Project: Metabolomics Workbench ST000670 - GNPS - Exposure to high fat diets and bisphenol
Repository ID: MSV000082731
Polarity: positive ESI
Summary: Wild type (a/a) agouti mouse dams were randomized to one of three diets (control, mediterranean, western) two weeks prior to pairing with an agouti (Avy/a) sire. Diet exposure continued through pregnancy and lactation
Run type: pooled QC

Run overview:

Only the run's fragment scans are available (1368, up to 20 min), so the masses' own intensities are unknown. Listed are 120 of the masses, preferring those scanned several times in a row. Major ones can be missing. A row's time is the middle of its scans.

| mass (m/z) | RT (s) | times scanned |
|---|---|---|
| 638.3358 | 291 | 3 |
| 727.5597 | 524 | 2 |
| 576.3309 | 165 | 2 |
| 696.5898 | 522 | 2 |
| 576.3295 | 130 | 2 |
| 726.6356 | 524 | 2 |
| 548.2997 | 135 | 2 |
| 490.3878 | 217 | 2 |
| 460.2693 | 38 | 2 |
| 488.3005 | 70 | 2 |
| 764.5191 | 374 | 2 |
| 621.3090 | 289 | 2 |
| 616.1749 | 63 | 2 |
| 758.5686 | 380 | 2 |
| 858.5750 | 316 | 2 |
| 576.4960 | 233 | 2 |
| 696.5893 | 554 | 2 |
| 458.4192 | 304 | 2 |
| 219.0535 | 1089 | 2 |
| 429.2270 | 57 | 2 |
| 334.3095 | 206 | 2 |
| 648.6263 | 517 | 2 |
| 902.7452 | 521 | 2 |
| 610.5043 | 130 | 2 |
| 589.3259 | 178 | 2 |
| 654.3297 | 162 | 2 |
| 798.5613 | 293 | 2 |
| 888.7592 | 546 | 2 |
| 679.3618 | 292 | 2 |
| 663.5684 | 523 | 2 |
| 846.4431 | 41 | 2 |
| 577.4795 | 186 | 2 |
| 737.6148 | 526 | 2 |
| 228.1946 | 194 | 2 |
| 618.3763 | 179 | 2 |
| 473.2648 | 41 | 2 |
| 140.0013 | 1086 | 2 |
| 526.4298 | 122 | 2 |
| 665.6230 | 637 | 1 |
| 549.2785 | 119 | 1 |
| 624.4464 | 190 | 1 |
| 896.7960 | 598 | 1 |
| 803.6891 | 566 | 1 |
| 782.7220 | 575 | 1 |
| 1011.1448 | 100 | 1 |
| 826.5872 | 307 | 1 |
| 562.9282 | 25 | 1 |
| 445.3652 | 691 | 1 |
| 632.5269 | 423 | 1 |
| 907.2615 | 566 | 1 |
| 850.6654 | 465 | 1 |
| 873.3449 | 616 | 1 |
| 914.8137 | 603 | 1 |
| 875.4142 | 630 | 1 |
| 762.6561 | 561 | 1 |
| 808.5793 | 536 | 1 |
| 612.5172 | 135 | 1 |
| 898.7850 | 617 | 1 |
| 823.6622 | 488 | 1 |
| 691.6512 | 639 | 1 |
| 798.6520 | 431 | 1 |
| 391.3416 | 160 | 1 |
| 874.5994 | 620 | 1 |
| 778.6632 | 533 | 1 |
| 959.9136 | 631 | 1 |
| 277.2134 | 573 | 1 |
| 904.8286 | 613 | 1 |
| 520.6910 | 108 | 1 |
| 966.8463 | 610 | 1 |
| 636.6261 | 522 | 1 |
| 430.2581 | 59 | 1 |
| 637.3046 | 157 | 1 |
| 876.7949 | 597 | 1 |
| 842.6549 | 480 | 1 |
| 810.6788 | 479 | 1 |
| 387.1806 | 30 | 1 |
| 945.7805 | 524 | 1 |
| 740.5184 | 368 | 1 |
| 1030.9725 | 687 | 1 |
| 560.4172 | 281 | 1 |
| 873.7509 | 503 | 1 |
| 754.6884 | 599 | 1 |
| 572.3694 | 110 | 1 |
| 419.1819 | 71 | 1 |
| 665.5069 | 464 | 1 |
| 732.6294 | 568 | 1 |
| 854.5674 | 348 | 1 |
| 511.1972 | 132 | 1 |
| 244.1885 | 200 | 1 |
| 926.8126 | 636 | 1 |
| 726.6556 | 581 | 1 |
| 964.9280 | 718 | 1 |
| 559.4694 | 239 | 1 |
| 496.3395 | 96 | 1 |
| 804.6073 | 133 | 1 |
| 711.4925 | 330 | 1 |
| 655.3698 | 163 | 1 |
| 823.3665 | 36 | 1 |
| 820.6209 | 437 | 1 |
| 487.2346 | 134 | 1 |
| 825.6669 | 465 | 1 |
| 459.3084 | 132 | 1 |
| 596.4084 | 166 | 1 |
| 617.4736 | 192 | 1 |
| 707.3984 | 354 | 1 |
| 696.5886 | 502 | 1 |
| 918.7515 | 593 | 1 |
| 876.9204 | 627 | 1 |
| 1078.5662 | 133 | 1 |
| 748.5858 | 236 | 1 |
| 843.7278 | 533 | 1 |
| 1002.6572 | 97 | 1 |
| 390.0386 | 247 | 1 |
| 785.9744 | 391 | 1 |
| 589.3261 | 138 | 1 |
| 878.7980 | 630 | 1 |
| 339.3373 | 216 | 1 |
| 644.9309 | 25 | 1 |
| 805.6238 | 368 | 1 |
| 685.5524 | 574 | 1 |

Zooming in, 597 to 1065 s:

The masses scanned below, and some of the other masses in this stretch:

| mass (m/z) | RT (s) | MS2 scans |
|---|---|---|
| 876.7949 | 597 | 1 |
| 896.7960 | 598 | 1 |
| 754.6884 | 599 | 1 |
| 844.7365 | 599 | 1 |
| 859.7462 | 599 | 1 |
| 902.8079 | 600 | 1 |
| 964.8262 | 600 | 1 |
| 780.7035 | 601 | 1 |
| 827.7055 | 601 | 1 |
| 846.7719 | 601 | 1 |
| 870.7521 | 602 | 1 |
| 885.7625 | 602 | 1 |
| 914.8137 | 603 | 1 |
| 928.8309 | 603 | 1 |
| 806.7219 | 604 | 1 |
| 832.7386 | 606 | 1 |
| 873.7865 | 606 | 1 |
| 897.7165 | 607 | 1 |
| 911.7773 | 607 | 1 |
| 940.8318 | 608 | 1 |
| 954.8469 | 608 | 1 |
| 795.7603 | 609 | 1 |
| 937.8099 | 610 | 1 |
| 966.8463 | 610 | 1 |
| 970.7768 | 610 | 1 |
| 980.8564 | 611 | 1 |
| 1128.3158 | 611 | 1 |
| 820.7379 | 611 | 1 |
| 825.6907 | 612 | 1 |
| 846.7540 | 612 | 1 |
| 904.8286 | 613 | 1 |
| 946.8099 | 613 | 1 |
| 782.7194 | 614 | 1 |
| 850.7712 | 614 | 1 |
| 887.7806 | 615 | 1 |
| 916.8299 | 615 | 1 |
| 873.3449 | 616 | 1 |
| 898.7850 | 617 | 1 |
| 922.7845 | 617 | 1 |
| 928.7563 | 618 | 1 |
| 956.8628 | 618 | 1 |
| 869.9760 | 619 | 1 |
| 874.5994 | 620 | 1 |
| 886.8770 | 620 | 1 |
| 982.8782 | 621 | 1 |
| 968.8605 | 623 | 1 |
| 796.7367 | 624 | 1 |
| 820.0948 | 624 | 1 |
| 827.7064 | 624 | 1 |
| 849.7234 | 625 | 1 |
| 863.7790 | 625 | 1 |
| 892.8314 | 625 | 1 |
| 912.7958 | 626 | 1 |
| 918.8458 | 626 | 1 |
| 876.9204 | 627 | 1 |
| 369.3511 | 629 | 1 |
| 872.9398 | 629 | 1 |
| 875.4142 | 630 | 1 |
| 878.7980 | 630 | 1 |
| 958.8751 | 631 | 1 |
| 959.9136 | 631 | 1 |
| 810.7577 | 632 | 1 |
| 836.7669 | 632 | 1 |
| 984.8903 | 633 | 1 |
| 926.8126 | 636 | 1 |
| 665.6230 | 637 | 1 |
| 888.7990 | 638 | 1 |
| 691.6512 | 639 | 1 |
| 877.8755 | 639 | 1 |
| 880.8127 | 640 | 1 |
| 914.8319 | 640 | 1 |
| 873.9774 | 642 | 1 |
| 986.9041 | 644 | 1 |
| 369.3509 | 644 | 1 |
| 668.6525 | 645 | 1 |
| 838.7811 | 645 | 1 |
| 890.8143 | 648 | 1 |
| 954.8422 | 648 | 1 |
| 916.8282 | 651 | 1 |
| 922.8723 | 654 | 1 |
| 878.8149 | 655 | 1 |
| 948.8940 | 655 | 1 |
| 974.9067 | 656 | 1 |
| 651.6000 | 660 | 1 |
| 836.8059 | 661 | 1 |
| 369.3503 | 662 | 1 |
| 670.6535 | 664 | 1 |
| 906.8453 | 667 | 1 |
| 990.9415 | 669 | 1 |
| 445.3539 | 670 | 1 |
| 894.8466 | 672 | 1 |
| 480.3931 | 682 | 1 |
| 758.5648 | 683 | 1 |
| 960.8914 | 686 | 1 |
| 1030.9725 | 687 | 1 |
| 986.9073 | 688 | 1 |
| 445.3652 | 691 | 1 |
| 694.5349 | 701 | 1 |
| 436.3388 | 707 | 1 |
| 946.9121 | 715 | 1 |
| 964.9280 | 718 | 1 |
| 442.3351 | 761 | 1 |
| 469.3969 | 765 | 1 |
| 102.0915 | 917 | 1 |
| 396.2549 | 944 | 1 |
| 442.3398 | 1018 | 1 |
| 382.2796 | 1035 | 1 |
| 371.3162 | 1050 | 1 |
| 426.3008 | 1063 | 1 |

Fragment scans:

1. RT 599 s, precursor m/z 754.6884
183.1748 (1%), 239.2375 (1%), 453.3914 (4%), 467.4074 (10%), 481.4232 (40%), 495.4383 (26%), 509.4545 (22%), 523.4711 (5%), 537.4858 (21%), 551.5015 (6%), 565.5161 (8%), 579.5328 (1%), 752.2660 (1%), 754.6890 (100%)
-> Level 3: TG 43:0 | C46H88O6 | [M+NH4]+.
Peaks: 453.3914 C28H53O4+; 467.4074 C29H55O4+; 481.4232 C30H57O4+; 495.4383 C31H59O4+; 509.4545 C32H61O4+; 523.4711 C33H63O4+; 537.4858 C34H65O4+; 551.5015 C35H67O4+; 565.5161 C36H69O4+ (loss of C10H23NO2); 754.6890 precursor

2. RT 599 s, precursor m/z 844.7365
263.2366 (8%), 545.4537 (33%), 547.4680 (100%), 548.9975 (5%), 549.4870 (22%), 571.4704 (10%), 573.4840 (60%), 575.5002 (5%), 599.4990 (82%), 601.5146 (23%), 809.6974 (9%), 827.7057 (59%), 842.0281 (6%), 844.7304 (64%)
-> The ion is best explained as C53H98NO6+.
Peaks: 263.2366 C18H31O+; 545.4537 C35H61O4+; 549.4870 C35H65O4+; 571.4704 C37H63O4+; 575.5002 C37H67O4+; 809.6974 C53H93O5+ (loss of H2O + NH3); 844.7304 precursor

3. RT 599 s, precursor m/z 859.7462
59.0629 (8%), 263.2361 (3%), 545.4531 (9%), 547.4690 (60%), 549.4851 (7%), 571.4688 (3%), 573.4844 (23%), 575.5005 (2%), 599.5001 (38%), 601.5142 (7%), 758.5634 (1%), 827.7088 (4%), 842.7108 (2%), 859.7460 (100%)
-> Best ion formula, uncertain: C53H99N2O6+. Another ion of the same compound would help confirm this. Confidence 0.85.
Peaks: 263.2361 C18H31O+; 545.4531 C30H61N2O6+; 547.4690 C30H63N2O6+; 571.4688 C32H63N2O6+; 573.4844 C32H65N2O6+; 601.5142 C34H69N2O6+; 859.7460 precursor

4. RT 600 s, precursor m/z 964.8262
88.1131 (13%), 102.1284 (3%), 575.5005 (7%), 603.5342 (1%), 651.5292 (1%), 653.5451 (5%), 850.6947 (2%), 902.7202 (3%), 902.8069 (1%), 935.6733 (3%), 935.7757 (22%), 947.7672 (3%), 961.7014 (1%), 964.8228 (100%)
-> Fragments with one fitting formula: 102.1284 C6H16N+, 88.1131 C5H14N+. Formula: undetermined. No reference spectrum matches.

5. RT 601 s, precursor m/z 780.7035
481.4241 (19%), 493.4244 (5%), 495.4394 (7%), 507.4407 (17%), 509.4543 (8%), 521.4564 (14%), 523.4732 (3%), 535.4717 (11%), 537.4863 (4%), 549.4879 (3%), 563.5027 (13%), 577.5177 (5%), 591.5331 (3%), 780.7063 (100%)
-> [M+NH4]+ of TG 45:1, C48H90O6 (rule-based lipid annotation).
Peaks: 481.4241 C30H57O4+; 493.4244 C31H57O4+; 495.4394 C31H59O4+; 507.4407 C32H59O4+; 509.4543 C32H61O4+; 521.4564 C33H61O4+; 523.4732 C33H63O4+; 535.4717 C34H63O4+; 537.4863 C34H65O4+; 549.4879 C35H65O4+; 563.5027 C36H67O4+; 577.5177 C37H69O4+; 591.5331 C38H71O4+ (loss of C10H23NO2); 780.7063 precursor

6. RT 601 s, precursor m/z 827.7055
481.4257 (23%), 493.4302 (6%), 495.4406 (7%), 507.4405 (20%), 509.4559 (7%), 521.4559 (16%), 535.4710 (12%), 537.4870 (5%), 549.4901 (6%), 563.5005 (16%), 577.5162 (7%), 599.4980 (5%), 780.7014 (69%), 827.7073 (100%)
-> Best ion formula, uncertain: C51H96NaO6+. Confidence 0.59.
Peaks: 549.4901 C35H65O4+; 599.4980 C37H68NaO4+; 780.7014 C50H93NaO4+•; 827.7073 precursor

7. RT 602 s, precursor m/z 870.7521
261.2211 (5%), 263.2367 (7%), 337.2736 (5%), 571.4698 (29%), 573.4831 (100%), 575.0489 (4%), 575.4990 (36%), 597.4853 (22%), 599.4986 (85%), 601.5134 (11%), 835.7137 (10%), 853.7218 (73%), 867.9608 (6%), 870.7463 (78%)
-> Precursor ion composition C55H100NO6+; no structure assigned.
Peaks: 261.2211 C18H29O+; 263.2367 C18H31O+; 337.2736 C21H37O3+; 571.4698 C37H63O4+; 597.4853 C39H65O4+; 835.7137 C55H95O5+ (loss of H2O + NH3); 870.7463 precursor

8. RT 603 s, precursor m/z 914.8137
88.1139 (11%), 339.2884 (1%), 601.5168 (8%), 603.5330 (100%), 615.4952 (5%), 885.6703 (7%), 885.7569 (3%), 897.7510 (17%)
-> Likely formula C58H104O6 ([M+NH4]+, ion C58H108NO6+). Confidence 0.99. Likely class: Glycerolipids.
Peaks: 601.5168 C39H69O4+; 603.5330 C39H71O4+; 615.4952 C39H67O5+

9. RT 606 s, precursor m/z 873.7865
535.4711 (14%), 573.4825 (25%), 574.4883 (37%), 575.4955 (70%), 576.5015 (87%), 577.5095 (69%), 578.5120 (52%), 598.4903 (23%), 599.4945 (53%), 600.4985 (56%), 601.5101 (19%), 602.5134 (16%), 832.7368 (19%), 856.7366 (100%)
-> Best ion formula, uncertain: C56H105O6+. Another ion of the same compound would help confirm this.

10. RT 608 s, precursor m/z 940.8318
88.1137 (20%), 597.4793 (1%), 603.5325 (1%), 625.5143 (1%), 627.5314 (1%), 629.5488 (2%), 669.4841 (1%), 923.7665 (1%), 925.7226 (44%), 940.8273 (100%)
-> The ion is C60H110NO6+. A better scan would help confirm this.

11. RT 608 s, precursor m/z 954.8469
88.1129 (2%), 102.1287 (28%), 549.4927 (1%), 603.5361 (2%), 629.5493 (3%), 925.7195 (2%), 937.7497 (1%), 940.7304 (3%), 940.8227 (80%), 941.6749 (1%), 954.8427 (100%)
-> Best ion formula, uncertain: C61H112NO6+. A better scan would help confirm this.

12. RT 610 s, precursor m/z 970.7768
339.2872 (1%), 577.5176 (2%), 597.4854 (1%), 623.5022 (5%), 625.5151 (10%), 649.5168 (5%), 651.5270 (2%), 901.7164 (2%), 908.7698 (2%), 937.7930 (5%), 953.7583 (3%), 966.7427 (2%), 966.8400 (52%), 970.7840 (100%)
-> Best ion formula, uncertain: C63H104NO6+. A better scan would help confirm this.

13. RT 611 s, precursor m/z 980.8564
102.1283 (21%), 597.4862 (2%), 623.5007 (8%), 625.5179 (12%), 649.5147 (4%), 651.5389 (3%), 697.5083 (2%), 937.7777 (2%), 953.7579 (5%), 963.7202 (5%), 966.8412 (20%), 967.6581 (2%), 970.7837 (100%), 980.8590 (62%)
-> Best ion formula, uncertain: C63H114NO6+. A better scan would help confirm this.

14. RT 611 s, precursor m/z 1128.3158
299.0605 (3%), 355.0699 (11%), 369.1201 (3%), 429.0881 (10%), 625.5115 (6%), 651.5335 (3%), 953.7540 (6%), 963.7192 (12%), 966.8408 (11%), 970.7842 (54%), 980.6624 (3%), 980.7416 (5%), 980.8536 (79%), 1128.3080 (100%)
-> Reads as siloxane background ion. A better scan would help confirm this. Confidence 0.93.

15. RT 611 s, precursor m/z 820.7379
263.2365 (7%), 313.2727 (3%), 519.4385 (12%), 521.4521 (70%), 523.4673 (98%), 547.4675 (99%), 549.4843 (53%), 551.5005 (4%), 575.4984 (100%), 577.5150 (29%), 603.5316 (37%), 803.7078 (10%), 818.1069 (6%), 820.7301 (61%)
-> Level 3: TG 48:2 | C51H94O6 | [M+NH4]+. Sum composition; the individual chains are not resolved.
Peaks: 263.2365 C18H31O+; 519.4385 C33H59O4+; 603.5316 C39H71O4+; 820.7301 precursor

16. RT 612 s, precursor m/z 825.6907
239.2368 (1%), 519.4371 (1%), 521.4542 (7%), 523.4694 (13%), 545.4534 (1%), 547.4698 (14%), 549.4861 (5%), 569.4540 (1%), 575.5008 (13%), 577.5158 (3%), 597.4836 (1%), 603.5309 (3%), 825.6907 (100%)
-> Comes out with scan 15, and the two masses fit one molecule, C51H94O6, as [M+NH4]+ there and [M+Na]+ here. The ion is then C51H94NaO6+.
Peaks: 239.2368 C16H31O+; 519.4371 C31H60NaO4+; 569.4540 C35H62NaO4+; 597.4836 C37H66NaO4+; 603.5309 C37H72NaO4+; 825.6907 precursor

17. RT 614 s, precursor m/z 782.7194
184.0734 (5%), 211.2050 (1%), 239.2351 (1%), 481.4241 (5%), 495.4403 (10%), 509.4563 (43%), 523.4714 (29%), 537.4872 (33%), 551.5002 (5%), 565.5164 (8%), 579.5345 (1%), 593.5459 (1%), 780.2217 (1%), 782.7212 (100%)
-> triacylglycerol; TG 45:0; C48H92O6; [M+NH4]+.
Peaks: 481.4241 C30H57O4+; 495.4403 C31H59O4+; 509.4563 C32H61O4+; 523.4714 C33H63O4+; 537.4872 C34H65O4+; 565.5164 C36H69O4+; 782.7212 precursor

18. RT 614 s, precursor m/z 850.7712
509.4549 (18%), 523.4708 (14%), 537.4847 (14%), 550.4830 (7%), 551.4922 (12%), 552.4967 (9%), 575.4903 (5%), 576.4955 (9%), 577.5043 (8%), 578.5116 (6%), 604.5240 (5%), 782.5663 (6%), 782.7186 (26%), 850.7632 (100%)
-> Best ion formula, uncertain: C53H102NO6+. The selected precursor is its M+2 isotope peak. Confidence 0.69.

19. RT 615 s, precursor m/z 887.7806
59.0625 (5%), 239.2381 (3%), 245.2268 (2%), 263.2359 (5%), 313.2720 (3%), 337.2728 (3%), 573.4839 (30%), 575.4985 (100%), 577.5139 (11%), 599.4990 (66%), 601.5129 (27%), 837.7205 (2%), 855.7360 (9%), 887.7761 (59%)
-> The ion is C55H103N2O6+. Another ion of the same compound would help confirm this. Confidence 0.91.
Peaks: 263.2359 C18H31O+; 573.4839 C32H65N2O6+; 575.4985 C32H67N2O6+; 577.5139 C32H69N2O6+; 599.4990 C34H67N2O6+; 601.5129 C34H69N2O6+; 887.7761 precursor

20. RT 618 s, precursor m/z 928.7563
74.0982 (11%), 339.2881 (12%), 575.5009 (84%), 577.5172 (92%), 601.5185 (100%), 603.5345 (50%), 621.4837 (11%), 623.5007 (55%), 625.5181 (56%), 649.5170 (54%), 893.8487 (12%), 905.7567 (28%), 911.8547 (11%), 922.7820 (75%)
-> The ion is C55H103NNaO8+. Another ion of the same compound would help confirm this. Confidence 0.96.
Peaks: 623.5007 C39H68NaO4+; 625.5181 C39H70NaO4+

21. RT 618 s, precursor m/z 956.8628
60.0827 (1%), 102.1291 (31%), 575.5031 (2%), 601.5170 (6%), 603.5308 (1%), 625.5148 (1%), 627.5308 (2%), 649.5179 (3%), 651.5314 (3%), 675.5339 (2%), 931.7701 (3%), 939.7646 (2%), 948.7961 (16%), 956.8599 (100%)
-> Best ion formula, uncertain: C61H114NO6+. A better scan would help confirm this.

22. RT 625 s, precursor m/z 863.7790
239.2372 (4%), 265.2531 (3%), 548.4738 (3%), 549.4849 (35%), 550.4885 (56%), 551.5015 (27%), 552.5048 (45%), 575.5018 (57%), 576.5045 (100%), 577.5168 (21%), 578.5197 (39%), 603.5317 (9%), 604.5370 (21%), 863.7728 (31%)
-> The ion is C53H103N2O6+. Another ion of the same compound would help confirm this. Confidence 0.95.
Peaks: 551.5015 C35H67O4+; 863.7728 precursor

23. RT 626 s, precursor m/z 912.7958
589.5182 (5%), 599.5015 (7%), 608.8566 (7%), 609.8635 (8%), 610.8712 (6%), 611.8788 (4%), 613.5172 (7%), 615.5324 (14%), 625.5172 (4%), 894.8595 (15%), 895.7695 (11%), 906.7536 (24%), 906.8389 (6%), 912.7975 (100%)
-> Level 3: TG 55:5 | C58H102O6 | [M+NH4]+.
Peaks: 589.5182 C38H69O4+; 599.5015 C39H67O4+; 613.5172 C40H69O4+; 615.5324 C40H71O4+; 625.5172 C41H69O4+; 912.7975 precursor

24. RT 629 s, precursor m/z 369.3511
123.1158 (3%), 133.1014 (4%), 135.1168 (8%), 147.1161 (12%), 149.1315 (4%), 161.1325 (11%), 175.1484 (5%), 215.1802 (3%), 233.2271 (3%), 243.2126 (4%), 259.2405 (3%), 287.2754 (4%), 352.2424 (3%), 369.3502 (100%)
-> The ion is C27H45+. Confidence 1.00. Likely class: Steroids and steroid derivatives.
Peaks: 133.1014 C10H13+; 135.1168 C10H15+; 147.1161 C11H15+; 161.1325 C12H17+; 175.1484 C13H19+ (loss of C14H26); 215.1802 C16H23+ (loss of C11H22); 233.2271 C17H29+ (loss of C10H16); 287.2754 C21H35+ (loss of C6H10); 369.3502 precursor

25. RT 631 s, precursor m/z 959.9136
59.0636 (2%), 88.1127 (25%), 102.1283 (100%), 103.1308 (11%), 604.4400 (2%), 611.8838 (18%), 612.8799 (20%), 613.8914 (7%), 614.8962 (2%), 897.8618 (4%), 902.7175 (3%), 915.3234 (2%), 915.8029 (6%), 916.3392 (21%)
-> Fragments with one fitting formula: 102.1283 C6H16N+, 88.1127 C5H14N+. Formula: undetermined. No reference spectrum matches.

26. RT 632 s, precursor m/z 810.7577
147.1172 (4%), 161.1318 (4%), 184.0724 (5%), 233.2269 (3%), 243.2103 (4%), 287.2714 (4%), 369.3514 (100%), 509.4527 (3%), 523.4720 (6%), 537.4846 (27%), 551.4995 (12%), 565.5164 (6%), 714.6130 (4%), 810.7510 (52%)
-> Best ion formula, uncertain: C50H100NO6+.
Peaks: 161.1318 C12H17+; 369.3514 C27H45+; 523.4720 C33H63O4+; 565.5164 C36H69O4+; 810.7510 precursor

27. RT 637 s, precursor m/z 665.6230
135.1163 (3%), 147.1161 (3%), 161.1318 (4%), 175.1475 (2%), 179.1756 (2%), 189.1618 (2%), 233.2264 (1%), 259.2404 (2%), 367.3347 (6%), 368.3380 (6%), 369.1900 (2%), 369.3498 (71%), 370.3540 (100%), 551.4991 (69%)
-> The ion is C46H81O2+. Some main peaks are unassigned, so the spectrum may be mixed.

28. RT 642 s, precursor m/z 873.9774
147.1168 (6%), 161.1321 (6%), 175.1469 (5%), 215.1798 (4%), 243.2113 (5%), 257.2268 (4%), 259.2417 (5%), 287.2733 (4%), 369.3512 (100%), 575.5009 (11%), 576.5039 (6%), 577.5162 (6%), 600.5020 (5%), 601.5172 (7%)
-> Fragments with one fitting formula: 161.1321 C12H17+, 147.1168 C11H15+. Formula: undetermined. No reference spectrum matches.

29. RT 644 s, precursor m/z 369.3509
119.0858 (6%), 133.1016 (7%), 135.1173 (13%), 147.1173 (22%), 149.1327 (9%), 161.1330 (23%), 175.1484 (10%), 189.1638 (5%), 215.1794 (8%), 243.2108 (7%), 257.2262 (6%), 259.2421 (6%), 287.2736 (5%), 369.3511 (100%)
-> The ion is C27H45+. Confidence 1.00. Likely class: Steroids and steroid derivatives.
Peaks: 119.0858 C9H11+; 133.1016 C10H13+; 135.1173 C10H15+; 147.1173 C11H15+; 149.1327 C11H17+; 161.1330 C12H17+; 175.1484 C13H19+ (loss of C14H26); 189.1638 C14H21+ (loss of C13H24); 215.1794 C16H23+ (loss of C11H22); 243.2108 C18H27+ (loss of C9H18); 257.2262 C19H29+ (loss of C8H16); 259.2421 C19H31+ (loss of C8H14); 287.2736 C21H35+ (loss of C6H10); 369.3511 precursor

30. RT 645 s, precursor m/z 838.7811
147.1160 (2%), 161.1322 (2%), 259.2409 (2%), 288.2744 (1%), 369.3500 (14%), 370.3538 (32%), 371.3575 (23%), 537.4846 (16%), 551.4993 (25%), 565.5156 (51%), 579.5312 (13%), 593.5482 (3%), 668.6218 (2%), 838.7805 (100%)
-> Lipid: TG 49:0 (C52H100O6, [M+NH4]+).
Peaks: 369.3500 C27H45+; 593.5482 C38H73O4+; 668.6218 C41H82NO5+ (loss of C11H22O); 838.7805 precursor

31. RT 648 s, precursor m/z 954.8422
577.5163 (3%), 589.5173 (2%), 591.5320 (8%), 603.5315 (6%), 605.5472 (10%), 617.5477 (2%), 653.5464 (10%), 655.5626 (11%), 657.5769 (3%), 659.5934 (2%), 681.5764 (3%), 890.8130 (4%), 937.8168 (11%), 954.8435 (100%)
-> The ion is C61H112NO6+. Confidence 0.99. Likely class: Glycerolipids.
Peaks: 577.5163 C37H69O4+; 589.5173 C38H69O4+; 591.5320 C38H71O4+; 603.5315 C39H71O4+; 605.5472 C39H73O4+; 617.5477 C40H73O4+; 655.5626 C43H75O4+; 890.8130 C56H108NO6+ (loss of C5H4); 937.8168 C61H109O6+ (loss of NH3); 954.8435 precursor

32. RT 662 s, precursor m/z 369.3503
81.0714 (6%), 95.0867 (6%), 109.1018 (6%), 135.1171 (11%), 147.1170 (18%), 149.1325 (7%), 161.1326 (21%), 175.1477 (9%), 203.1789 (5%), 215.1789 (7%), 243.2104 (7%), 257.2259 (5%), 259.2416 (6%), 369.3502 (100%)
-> The ion is C27H45+. Confidence 1.00. Likely class: Steroids and steroid derivatives.
Peaks: 109.1018 C8H13+; 135.1171 C10H15+; 147.1170 C11H15+; 149.1325 C11H17+; 161.1326 C12H17+; 175.1477 C13H19+ (loss of C14H26); 203.1789 C15H23+ (loss of C12H22); 215.1789 C16H23+ (loss of C11H22); 243.2104 C18H27+ (loss of C9H18); 257.2259 C19H29+ (loss of C8H16); 259.2416 C19H31+ (loss of C8H14); 369.3502 precursor

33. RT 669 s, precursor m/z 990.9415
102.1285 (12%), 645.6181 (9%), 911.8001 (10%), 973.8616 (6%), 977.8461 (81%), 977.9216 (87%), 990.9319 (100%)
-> Best ion formula, uncertain: C63H124NO6+. A better scan would help confirm this.

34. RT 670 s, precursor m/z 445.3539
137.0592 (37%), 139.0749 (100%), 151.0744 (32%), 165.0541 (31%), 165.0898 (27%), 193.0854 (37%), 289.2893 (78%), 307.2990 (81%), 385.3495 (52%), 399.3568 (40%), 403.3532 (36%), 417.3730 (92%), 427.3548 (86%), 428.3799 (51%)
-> Formula: undetermined. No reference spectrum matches.

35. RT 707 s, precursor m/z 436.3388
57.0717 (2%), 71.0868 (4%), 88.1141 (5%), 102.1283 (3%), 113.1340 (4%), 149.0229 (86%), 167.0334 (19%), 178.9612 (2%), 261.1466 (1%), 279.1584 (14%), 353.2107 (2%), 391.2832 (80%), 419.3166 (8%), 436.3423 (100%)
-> Likely formula C26H42O4 ([M+NH4]+, ion C26H46NO4+). Confidence 0.94. Likely class: Benzene and substituted derivatives.
Peaks: 149.0229 C8H5O3+; 167.0334 C8H7O4+; 279.1584 C16H23O4+ (loss of C10H23N); 391.2832 C24H39O4+ (loss of C2H7N); 419.3166 C26H43O4+ (loss of NH3); 436.3423 precursor

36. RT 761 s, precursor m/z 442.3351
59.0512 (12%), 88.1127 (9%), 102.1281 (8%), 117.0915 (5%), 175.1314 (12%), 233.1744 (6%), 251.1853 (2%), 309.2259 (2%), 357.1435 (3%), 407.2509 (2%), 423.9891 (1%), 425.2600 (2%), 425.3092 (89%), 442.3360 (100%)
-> Likely PPG (7), CC(O)COC(C)COC(C)COC(C)COC(C)COC(C)COC(C)CO or a close isomer (C21H44O8, [M+NH4]+). Confidence 0.76. Likely class: Organooxygen compounds.
Structure candidates for C21H44O8 [M+NH4]+, most likely first: 0.20 PPG (7), CC(O)COC(C)COC(C)COC(C)COC(C)COC(C)COC(C)CO; 0.07 CC(O)COCC(C)OCC(C)OCC(C)OCC(C)OCC(C)OCC(C)O; 0.06 OCCCOCCCOCCCOCCCOCCCOCCCOCCCO; 0.67 none of these
Peaks: 117.0915 C6H13O2+; 233.1744 C12H25O4+; 425.3092 C21H45O8+ (loss of NH3); 442.3360 precursor

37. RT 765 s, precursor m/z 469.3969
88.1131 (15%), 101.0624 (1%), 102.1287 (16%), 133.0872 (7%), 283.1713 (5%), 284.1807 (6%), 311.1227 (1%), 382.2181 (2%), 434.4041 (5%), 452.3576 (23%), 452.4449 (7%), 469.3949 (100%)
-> Fragments with one fitting formula: 102.1287 C6H16N+, 88.1131 C5H14N+. Formula: undetermined. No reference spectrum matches.

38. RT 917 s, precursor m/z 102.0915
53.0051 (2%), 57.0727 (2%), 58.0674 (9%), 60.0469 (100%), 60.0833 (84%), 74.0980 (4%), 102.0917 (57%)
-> Best ion formula, uncertain: C5H12NO+.

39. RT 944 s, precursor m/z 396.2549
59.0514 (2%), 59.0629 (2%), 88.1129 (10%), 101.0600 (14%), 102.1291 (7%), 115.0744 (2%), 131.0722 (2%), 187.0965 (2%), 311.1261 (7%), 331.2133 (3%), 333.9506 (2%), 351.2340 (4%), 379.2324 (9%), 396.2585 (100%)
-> Precursor loses CH3NO to 351.2340. Fragments with one fitting formula: 88.1129 C5H14N+. Formula: undetermined. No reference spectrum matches.

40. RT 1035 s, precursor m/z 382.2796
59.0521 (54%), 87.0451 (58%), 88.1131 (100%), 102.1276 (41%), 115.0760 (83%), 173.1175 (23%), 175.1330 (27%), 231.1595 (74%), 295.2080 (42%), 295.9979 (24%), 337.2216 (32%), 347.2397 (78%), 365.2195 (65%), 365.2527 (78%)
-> Precursor loses NH3 to 365.2527, C2H7N to 337.2216. Candidate ion formulas, none certain: C18H40NO7+, score 0.67. If C18H40NO7+: fragment formulas: 365.2527 C18H37O7+, 337.2216 C16H33O7+, 175.1330 C9H19O3+, 173.1175 C9H17O3+, 115.0760 C6H11O2+, 87.0451 C4H7O2+. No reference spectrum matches.

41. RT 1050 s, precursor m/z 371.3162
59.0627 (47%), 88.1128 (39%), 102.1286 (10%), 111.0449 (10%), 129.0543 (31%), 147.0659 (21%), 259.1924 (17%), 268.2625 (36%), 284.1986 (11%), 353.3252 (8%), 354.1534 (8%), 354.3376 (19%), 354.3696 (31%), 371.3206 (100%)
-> Fragments with one fitting formula: 111.0449 C6H7O2+, 102.1286 C6H16N+, 88.1128 C5H14N+. Formula: undetermined. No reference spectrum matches.

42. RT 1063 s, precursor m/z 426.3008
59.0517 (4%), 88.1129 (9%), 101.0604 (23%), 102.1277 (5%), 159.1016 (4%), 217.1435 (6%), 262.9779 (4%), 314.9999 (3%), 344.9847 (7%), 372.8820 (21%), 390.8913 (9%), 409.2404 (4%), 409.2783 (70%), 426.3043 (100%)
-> Fragments with one fitting formula: 102.1277 C6H16N+, 101.0604 C5H9O2+, 88.1129 C5H14N+. Formula: undetermined. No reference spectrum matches.

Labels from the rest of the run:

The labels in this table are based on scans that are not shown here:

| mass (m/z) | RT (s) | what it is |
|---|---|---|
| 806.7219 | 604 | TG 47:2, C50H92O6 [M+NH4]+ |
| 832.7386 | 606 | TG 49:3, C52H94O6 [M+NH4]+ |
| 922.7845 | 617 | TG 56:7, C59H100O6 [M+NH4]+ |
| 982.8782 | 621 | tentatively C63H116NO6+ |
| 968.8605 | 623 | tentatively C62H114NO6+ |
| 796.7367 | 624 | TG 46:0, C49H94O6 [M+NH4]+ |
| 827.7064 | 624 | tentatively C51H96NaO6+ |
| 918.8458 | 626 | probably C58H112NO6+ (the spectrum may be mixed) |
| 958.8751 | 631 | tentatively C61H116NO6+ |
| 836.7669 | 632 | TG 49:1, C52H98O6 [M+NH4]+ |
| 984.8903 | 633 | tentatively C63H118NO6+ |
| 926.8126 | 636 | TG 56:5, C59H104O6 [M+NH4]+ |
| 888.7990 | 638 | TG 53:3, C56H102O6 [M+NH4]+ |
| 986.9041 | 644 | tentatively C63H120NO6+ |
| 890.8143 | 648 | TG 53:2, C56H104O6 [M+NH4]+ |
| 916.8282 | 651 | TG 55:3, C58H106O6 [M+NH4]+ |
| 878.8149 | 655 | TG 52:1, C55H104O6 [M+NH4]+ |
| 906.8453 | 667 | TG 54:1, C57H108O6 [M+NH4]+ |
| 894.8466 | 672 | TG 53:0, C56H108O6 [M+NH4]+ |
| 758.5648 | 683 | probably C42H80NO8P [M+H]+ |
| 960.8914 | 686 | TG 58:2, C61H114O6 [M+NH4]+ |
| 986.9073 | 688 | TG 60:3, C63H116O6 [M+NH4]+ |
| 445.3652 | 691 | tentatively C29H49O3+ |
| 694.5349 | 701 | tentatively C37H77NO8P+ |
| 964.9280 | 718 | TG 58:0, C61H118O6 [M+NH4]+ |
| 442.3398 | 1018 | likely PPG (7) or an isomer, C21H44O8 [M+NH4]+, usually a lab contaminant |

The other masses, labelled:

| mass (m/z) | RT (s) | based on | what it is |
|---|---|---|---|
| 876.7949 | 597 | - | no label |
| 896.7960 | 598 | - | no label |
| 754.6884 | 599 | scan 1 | TG 43:0, C46H88O6 [M+NH4]+ |
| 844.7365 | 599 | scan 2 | C53H98NO6+ |
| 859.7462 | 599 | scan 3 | tentatively C53H99N2O6+ |
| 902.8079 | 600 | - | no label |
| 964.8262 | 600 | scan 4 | no label |
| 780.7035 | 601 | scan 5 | TG 45:1, C48H90O6 [M+NH4]+ |
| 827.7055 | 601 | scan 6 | tentatively C51H96NaO6+ |
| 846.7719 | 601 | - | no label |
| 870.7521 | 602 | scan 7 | C55H100NO6+ |
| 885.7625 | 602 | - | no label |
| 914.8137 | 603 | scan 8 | probably C58H104O6 [M+NH4]+ |
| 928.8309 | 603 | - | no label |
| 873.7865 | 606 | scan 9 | tentatively C56H105O6+ |
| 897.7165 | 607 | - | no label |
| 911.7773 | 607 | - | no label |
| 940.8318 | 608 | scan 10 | probably C60H110NO6+ |
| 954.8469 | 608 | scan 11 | tentatively C61H112NO6+ |
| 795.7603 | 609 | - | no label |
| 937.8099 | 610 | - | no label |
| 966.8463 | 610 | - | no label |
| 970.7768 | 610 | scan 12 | tentatively C63H104NO6+ |
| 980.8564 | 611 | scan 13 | tentatively C63H114NO6+ |
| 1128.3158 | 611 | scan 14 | probably a siloxane background ion |
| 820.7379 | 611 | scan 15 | TG 48:2, C51H94O6 [M+NH4]+ |
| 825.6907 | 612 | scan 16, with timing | probably [M+Na]+ of the molecule that gives 820.7379 (TG 48:2) |
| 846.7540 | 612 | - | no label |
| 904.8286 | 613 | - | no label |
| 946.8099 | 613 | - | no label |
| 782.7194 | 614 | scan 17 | TG 45:0, C48H92O6 [M+NH4]+ |
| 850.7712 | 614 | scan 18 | perhaps an isotope peak of C53H102NO6+ |
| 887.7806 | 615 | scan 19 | probably C55H103N2O6+ |
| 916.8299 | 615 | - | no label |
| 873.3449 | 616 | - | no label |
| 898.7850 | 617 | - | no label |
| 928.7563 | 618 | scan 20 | probably C55H103NNaO8+ |
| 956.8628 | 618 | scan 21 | tentatively C61H114NO6+ |
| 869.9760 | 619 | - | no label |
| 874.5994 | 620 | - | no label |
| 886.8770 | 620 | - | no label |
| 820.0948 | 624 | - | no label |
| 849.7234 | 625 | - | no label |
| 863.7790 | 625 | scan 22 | probably C53H103N2O6+ |
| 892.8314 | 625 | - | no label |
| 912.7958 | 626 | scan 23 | TG 55:5, C58H102O6 [M+NH4]+ |
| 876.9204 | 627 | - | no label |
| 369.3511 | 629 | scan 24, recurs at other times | C27H45+ (perhaps background, or a peak's tail) |
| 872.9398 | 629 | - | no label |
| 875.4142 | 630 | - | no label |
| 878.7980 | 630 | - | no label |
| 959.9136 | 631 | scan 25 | no label |
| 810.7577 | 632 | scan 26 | tentatively C50H100NO6+ |
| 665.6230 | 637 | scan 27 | probably C46H81O2+ (the spectrum may be mixed) |
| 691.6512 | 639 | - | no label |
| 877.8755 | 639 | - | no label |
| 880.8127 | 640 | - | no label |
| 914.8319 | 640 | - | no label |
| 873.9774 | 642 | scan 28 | no label |
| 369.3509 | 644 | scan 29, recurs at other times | C27H45+ (perhaps background, or a peak's tail) |
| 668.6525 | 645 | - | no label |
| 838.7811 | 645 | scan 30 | TG 49:0, C52H100O6 [M+NH4]+ |
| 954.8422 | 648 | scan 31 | C61H112NO6+ |
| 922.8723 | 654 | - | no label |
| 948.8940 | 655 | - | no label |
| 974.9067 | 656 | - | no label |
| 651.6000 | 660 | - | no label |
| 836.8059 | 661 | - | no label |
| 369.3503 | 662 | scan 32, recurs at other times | C27H45+ (perhaps background, or a peak's tail) |
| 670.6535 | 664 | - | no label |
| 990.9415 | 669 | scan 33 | tentatively C63H124NO6+ |
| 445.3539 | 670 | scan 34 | no label |
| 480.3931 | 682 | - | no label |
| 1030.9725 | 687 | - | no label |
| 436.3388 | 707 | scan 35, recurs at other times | probably C26H42O4 [M+NH4]+ (perhaps background, or a peak's tail) |
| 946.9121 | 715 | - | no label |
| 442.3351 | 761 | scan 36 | likely PPG (7) or an isomer, C21H44O8 [M+NH4]+, usually a lab contaminant |
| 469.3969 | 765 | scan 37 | no label |
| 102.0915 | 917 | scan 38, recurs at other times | tentatively C5H12NO+ (perhaps background, or a peak's tail) |
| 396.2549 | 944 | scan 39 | no label |
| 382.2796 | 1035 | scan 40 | no label |
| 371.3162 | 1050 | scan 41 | no label |
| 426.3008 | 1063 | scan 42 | no label |

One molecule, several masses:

- At 611 s, 2 masses probably come from one molecule, TG 48:2 (C51H94O6): 820.7379 [M+NH4]+ and 825.6907 [M+Na]+.